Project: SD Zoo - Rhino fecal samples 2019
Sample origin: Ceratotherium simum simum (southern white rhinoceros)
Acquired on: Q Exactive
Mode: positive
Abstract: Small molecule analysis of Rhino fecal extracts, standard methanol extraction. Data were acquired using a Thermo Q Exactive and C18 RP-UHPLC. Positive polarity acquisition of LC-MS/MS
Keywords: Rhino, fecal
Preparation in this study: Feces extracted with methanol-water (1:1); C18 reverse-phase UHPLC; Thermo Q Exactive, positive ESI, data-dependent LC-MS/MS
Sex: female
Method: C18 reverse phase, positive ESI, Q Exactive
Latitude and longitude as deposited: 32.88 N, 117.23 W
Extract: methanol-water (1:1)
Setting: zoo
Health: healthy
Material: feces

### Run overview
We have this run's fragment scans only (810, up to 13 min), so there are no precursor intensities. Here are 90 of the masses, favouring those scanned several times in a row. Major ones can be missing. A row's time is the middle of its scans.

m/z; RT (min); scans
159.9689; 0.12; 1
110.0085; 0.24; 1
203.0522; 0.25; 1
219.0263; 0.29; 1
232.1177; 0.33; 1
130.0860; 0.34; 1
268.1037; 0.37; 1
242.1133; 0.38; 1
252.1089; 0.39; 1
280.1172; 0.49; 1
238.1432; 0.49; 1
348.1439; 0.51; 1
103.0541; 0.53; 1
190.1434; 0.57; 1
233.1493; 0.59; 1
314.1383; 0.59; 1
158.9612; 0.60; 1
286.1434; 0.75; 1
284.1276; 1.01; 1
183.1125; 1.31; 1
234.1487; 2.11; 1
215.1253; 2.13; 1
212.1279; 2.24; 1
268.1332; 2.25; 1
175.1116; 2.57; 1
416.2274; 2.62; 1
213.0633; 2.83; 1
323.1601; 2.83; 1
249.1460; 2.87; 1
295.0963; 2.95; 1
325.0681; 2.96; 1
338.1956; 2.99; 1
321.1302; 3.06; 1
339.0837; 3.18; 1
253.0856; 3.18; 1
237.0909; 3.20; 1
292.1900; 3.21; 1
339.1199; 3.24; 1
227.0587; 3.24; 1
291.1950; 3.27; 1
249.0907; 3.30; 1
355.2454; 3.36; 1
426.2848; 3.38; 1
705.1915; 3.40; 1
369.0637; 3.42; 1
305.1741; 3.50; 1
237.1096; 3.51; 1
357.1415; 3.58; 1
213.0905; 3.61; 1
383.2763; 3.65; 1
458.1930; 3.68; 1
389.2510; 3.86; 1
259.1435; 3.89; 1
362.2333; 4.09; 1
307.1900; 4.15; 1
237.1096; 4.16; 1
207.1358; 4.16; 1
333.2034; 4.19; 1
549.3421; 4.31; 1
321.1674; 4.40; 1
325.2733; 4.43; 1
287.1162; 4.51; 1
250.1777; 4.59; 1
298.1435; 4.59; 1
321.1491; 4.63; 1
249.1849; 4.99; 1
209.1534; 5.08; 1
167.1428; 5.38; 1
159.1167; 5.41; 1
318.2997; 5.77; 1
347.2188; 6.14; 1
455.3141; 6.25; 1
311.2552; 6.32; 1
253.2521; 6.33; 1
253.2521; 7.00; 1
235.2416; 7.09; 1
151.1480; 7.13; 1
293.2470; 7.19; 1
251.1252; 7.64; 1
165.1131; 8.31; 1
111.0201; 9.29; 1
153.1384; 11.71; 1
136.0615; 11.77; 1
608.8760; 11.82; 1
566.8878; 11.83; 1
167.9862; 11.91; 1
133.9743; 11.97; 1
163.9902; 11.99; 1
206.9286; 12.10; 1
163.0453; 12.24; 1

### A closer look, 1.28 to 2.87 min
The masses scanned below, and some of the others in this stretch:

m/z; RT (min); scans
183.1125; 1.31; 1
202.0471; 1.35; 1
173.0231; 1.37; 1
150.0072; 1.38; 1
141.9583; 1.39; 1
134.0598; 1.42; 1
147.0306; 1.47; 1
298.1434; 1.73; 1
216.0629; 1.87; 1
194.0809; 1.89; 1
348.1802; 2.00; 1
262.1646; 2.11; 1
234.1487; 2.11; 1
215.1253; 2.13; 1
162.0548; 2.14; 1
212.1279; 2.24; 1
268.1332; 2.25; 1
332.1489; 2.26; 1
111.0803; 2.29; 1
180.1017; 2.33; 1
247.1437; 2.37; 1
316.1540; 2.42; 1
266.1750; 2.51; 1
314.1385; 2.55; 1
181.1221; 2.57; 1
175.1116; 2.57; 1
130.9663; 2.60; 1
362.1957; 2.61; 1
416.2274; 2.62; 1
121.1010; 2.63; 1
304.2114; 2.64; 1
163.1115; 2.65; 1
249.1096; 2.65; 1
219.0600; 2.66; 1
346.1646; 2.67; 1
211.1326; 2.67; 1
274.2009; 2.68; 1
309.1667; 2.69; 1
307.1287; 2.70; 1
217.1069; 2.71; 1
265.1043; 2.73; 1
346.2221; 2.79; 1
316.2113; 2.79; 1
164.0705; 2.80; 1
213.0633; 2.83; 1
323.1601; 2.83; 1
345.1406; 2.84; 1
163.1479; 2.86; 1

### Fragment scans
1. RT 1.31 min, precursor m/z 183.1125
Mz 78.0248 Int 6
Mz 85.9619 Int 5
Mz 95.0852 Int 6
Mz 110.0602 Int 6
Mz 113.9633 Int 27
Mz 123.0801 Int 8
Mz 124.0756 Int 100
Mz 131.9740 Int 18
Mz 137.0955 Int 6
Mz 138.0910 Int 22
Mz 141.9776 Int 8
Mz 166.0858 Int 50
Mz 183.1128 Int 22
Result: Ion formula C9H15N2O2+; adduct and structure open. Confidence 1.00.
Annotated peaks: 95.0852 = C7H11+ loss of C2H4N2O2; 110.0602 = C6H8NO+ loss of C3H7NO; 123.0801 = C8H11O+ loss of CH4N2O; 124.0756 = C7H10NO+ loss of C2H5NO; 138.0910 = C8H12NO+ loss of CH3NO; 166.0858 = C9H12NO2+ loss of NH3; 183.1128 = C9H15N2O2+ (precursor)

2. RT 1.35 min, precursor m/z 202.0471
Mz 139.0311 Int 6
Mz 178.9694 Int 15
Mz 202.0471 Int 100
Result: Tentative composition C9H9NNaO3+. This ion alone may not settle the call.

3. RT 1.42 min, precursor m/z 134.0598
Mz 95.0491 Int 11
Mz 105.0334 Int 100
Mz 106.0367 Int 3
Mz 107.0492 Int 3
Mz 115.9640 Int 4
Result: Ion formula C8H8NO+; adduct and structure open. Confidence 1.00.
Annotated peaks: 95.0491 = C6H7O+ loss of C2HN; 105.0334 = C7H5O+ loss of CH3N

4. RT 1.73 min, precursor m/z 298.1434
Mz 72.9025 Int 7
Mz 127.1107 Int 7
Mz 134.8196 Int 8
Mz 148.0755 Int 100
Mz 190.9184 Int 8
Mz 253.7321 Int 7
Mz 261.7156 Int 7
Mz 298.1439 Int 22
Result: Ion C18H20NO3+, likely [M+H]+ of C18H19NO3; structure open. Confidence 0.77.
Annotated peaks: 127.1107 = C8H15O+; 148.0755 = C9H10NO+; 298.1439 = C18H20NO3+ (precursor)
Candidates for C18H19NO3 [M+H]+, with the chance of each: COc1c(O)ccc2c1CN1CCc3ccc(O)cc3C1C2: 0.10; not listed: 0.90

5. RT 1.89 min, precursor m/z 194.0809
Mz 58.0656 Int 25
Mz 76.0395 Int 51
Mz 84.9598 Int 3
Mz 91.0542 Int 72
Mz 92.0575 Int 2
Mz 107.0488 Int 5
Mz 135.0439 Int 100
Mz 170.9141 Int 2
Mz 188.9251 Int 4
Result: C10H11NO3, seen as [M+H]+; assigned to Phenylacetylglycine, O=C(O)CNC(=O)Cc1ccccc1. Confidence 0.91.
Annotated peaks: 58.0656 = C3H8N+; 76.0395 = C2H6NO2+; 91.0542 = C7H7+ benzyl/tropylium; 107.0488 = C7H7O+ loss of C3H5NO2; 135.0439 = C8H7O2+ loss of C2H5NO
Candidates for C10H11NO3 [M+H]+, with the chance of each: Phenylacetylglycine, O=C(O)CNC(=O)Cc1ccccc1: 0.91; not listed: 0.09

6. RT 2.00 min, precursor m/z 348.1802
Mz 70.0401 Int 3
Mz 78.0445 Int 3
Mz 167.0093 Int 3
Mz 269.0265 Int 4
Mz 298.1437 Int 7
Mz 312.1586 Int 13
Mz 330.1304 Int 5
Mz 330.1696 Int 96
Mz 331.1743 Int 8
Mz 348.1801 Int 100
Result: Tentative composition C19H26NO5+. Confidence 0.83.
Annotated peaks: 298.1437 = C18H20NO3+; 312.1586 = C19H22NO3+ loss of 2 H2O; 330.1696 = C19H24NO4+ loss of H2O; 348.1801 = C19H26NO5+ (precursor)
Candidates for C19H25NO5 [M+H]+, with the chance of each: COc1cc2c3c(c1OC)C1=CCC(O)CC(O)C(O1)C3N(C)CC2: 0.10; not listed: 0.90

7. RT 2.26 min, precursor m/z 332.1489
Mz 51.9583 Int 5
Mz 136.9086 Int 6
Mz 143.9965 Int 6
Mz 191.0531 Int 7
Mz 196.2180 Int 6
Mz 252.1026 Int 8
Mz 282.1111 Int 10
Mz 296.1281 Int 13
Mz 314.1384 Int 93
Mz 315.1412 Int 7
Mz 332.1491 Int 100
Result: Ion C18H22NO5+, likely [M+H]+ of C18H21NO5; structure open. Confidence 0.97.
Annotated peaks: 252.1026 = C16H14NO2+; 296.1281 = C18H18NO3+ loss of 2 H2O; 314.1384 = C18H20NO4+ loss of H2O; 332.1491 = C18H22NO5+ (precursor)
Candidates for C18H21NO5 [M+H]+, with the chance of each: Tazettine, COC1C=CC23c4cc5c(cc4COC2(O)CN(C)C3C1)OCO5: 0.18; COC1=CC23CCCN2CC(O)c2cc4c(cc2C3C1O)OCO4: 0.07; Pretazettine, COC1C=CC23c4cc5c(cc4C(O)OC2CN(C)C3C1)OCO5: 0.05; COC1=CC23CCCN2CCc2cc4c(cc2C3(O)C1O)OCO4: 0.05; not listed: 0.65

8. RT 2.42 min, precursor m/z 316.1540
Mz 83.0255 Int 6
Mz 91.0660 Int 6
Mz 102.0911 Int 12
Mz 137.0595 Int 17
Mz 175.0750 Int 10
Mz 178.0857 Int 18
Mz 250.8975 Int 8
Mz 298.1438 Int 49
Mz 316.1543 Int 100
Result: Ion formula C18H22NO4+; adduct and structure open. Confidence 0.96. Likely class: Isoquinolines and derivatives.
Annotated peaks: 102.0911 = C5H12NO+; 137.0595 = C8H9O2+; 175.0750 = C11H11O2+; 178.0857 = C10H12NO2+; 298.1438 = C18H20NO3+ loss of H2O; 316.1543 = C18H22NO4+ (precursor)
Candidates for C18H21NO4 [M+H]+, with the chance of each: Norreticuline, COc1ccc(CC2NCCc3cc(OC)c(O)cc32)cc1O: 0.26; Norprotosinomenine, COc1ccc(CC2NCCc3cc(O)c(OC)cc32)cc1O: 0.05; nororientaline, COc1cc(CC2NCCc3cc(OC)c(O)cc32)ccc1O: 0.05; not listed: 0.64

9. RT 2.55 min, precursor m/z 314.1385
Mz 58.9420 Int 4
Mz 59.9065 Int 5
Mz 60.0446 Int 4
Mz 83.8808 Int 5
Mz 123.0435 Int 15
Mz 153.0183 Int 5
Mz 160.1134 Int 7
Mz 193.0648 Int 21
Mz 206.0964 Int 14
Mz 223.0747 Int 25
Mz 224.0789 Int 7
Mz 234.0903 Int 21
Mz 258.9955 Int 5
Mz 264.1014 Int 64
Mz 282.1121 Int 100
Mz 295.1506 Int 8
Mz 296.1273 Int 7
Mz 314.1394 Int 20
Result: Ion C18H20NO4+, likely [M+H]+ of C18H19NO4; structure open. Confidence 0.97.
Annotated peaks: 60.0446 = C2H6NO+; 123.0435 = C7H7O2+; 153.0183 = C7H5O4+; 193.0648 = C14H9O+; 206.0964 = C15H12N+; 223.0747 = C15H11O2+ loss of C3H9NO2; 234.0903 = C16H12NO+; 264.1014 = C17H14NO2+; 282.1121 = C17H16NO3+ loss of CH4O; 296.1273 = C18H18NO3+ loss of H2O; 314.1394 = C18H20NO4+ (precursor)
Candidates for C18H19NO4 [M+H]+, with the chance of each: Erythrinine, COC1C=CC2=CCN3CC(O)c4cc5c(cc4C23C1)OCO5: 0.31; not listed: 0.69

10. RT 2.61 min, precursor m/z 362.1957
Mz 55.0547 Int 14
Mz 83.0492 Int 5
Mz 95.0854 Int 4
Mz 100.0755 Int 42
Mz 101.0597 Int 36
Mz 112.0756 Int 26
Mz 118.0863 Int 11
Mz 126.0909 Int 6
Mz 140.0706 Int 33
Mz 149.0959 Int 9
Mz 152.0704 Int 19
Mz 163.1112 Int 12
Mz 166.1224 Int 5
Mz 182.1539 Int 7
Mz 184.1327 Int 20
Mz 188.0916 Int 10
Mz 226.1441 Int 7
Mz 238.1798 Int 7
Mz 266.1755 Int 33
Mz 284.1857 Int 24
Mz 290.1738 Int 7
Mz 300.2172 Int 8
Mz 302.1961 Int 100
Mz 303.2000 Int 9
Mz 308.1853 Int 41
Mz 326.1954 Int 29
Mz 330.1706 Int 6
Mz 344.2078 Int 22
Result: Ion C20H28NO5+, likely [M+H]+ of C20H27NO5; structure open. Confidence 0.77.
Annotated peaks: 55.0547 = C4H7+; 83.0492 = C5H7O+; 95.0854 = C7H11+; 100.0755 = C5H10NO+; 101.0597 = C5H9O2+; 112.0756 = C6H10NO+; 118.0863 = C5H12NO2+; 126.0909 = C7H12NO+; 140.0706 = C7H10NO2+; 149.0959 = C10H13O+; 152.0704 = C8H10NO2+; 163.1112 = C11H15O+; 166.1224 = C10H16NO+; 182.1539 = C11H20NO+; 184.1327 = C10H18NO2+; 188.0916 = C8H14NO4+; 226.1441 = C12H20NO3+; 238.1798 = C14H24NO2+; 266.1755 = C15H24NO3+ loss of C5H4O2; 308.1853 = C17H26NO4+ loss of C3H2O; 330.1706 = C19H24NO4+ loss of CH4O

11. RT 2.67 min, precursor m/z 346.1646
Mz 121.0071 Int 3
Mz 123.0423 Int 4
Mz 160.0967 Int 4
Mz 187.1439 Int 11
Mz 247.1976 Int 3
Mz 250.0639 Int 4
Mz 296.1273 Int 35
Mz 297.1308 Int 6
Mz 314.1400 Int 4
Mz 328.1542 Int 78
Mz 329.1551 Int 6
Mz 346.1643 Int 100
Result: Ion C19H24NO5+, likely [M+H]+ of C19H23NO5; structure open. Confidence 0.89.
Annotated peaks: 160.0967 = C7H14NO3+; 296.1273 = C18H18NO3+; 328.1542 = C19H22NO4+ loss of H2O; 346.1643 = C19H24NO5+ (precursor)
Candidates for C19H23NO5 [M+H]+, with the chance of each: Semorphone, COCCN1CCC23c4c5ccc(O)c4OC2C(=O)CCC3(O)C1C5: 0.41; prostephabyssine, COC1=CCC23CCN(C)C24CC(OC14O)c1ccc(OC)c(O)c13: 0.05; not listed: 0.54

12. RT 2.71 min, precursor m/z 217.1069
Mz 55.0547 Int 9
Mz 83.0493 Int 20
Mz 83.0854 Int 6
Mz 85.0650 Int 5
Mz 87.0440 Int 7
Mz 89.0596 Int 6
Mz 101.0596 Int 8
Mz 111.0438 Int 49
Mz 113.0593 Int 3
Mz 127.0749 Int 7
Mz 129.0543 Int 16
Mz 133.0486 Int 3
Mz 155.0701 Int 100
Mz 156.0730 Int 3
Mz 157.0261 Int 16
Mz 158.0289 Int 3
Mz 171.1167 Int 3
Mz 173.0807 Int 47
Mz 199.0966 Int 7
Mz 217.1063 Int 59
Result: Tentatively Lactone G (AA-DEG), O=C1CCCCC(=O)OCCOCCO1 (C10H16O5, [M+H]+). Confidence 0.62.
Annotated peaks: 55.0547 = C4H7+; 83.0493 = C5H7O+; 83.0854 = C6H11+; 85.0650 = C5H9O+; 87.0440 = C4H7O2+; 89.0596 = C4H9O2+; 101.0596 = C5H9O2+; 111.0438 = C6H7O2+; 127.0749 = C7H11O2+ loss of C3H6O3; 129.0543 = C6H9O3+ loss of C4H8O2; 155.0701 = C8H11O3+ loss of C2H6O2; 173.0807 = C8H13O4+ loss of C2H4O; 199.0966 = C10H15O4+ loss of H2O; 217.1063 = C10H17O5+ (precursor)
Candidates for C10H16O5 [M+H]+, with the chance of each: Lactone G (AA-DEG), O=C1CCCCC(=O)OCCOCCO1: 0.62; not listed: 0.38

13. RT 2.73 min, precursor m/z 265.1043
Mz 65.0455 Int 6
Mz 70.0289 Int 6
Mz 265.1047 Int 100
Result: Tentative composition C12H18NaO5+. May be an in-source fragment.

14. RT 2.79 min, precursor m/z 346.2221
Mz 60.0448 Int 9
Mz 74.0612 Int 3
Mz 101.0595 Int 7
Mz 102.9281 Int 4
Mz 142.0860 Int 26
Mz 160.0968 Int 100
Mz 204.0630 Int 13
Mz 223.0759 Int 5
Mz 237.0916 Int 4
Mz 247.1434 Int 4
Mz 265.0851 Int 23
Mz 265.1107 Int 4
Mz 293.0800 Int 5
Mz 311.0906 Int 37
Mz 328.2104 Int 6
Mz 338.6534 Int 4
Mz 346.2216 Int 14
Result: Tentative composition C17H32NO6+. This ion alone may not settle the call. Confidence 0.80.
Annotated peaks: 60.0448 = C2H6NO+; 101.0595 = C5H9O2+; 142.0860 = C7H12NO2+; 160.0968 = C7H14NO3+; 346.2216 = C17H32NO6+ (precursor)

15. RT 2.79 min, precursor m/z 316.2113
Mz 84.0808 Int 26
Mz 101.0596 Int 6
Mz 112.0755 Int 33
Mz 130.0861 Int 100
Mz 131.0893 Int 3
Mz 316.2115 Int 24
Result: Ion C16H30NO5+, likely [M+H]+ of C16H29NO5; structure open. Confidence 0.73.
Annotated peaks: 84.0808 = C5H10N+; 101.0596 = C5H9O2+; 112.0755 = C6H10NO+; 130.0861 = C6H12NO2+; 316.2115 = C16H30NO5+ (precursor)

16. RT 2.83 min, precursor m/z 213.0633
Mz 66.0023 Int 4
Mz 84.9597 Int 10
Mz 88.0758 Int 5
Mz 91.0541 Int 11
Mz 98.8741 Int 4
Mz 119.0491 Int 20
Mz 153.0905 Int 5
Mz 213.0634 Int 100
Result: Ion C10H10N2NaO2+, likely [M+Na]+ of C10H10N2O2; structure open. This ion alone may not settle the call. Confidence 0.91.
Annotated peaks: 91.0541 = C7H7+; 119.0491 = C8H7O+ loss of C2H3N2NaO; 213.0634 = C10H10N2NaO2+ (precursor)

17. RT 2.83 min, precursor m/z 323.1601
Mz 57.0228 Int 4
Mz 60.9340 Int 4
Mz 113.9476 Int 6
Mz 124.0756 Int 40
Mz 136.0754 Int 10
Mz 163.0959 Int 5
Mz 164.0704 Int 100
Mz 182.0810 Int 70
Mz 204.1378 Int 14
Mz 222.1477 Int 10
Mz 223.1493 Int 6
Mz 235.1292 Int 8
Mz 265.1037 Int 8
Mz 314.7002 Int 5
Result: Tentative composition C16H23N2O5+. Confidence 0.51.
Annotated peaks: 124.0756 = C7H10NO+; 136.0754 = C8H10NO+; 163.0959 = C7H15O4+; 164.0704 = C9H10NO2+; 182.0810 = C9H12NO3+; 204.1378 = C13H18NO+; 222.1477 = C13H20NO2+; 235.1292 = C9H19N2O5+ loss of C7H4

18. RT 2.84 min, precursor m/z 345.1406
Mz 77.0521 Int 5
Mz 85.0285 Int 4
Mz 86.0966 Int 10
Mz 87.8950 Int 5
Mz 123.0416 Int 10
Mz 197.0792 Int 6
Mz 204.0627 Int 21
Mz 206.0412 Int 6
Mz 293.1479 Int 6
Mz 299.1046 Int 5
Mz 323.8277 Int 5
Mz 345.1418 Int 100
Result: Ion formula C16H22N2NaO5+; adduct and structure open. A better scan would help confirm this. Confidence 0.94.
Annotated peaks: 85.0285 = C4H5O2+; 86.0966 = C5H12N+; 123.0416 = C5H8NaO2+; 197.0792 = C8H14NaO4+; 204.0627 = C9H11NNaO3+; 206.0412 = C8H9NNaO4+; 345.1418 = C16H22N2NaO5+ (precursor)

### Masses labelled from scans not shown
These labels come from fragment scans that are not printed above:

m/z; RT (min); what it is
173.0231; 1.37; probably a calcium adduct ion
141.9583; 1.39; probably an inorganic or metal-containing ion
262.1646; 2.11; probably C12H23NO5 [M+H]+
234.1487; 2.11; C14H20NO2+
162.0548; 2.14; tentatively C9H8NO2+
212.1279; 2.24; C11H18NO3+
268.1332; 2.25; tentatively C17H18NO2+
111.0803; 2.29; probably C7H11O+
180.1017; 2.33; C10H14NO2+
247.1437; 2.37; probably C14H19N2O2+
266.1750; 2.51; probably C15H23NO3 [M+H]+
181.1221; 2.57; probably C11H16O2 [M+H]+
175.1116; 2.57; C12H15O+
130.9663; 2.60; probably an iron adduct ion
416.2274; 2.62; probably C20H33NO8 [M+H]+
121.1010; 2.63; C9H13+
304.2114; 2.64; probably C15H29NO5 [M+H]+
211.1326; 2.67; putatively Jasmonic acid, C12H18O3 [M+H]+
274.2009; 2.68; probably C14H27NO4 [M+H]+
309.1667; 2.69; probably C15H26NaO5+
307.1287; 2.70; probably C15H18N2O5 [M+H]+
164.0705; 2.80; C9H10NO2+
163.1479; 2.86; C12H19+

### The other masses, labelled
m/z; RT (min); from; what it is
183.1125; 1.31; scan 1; C9H15N2O2+
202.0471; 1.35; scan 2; tentatively C9H9NNaO3+
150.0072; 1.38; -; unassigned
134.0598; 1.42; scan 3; C8H8NO+
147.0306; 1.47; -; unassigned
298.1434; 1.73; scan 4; probably C18H19NO3 [M+H]+
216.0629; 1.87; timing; probably [M+Na]+ of the molecule that gives 194.0809 (Phenylacetylglycine)
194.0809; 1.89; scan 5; Phenylacetylglycine, C10H11NO3 [M+H]+
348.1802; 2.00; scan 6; tentatively C19H26NO5+
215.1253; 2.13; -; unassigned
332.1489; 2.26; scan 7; probably C18H21NO5 [M+H]+
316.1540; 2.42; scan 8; C18H22NO4+
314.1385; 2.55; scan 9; probably C18H19NO4 [M+H]+
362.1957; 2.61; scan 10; probably C20H27NO5 [M+H]+
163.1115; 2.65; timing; probably [M+H-H2O]+ of the molecule that gives 181.1221 (C11H16O2)
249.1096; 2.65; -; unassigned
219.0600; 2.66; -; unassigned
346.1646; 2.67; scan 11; probably C19H23NO5 [M+H]+
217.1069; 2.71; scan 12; tentatively Lactone G (AA-DEG), C10H16O5 [M+H]+, usually a lab contaminant
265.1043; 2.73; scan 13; tentatively C12H18NaO5+
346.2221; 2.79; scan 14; tentatively C17H32NO6+
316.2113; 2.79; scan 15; probably C16H29NO5 [M+H]+
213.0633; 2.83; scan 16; probably C10H10N2O2 [M+Na]+
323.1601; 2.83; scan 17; tentatively C16H23N2O5+
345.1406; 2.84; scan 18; probably C16H22N2NaO5+

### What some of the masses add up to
- At 1.89 min, 2 masses probably come from one molecule, Phenylacetylglycine (C10H11NO3): 194.0809 [M+H]+ and 216.0629 [M+Na]+.
- At 2.57 min, 2 masses probably come from one molecule, C11H16O2: 181.1221 [M+H]+ and 163.1115 [M+H-H2O]+.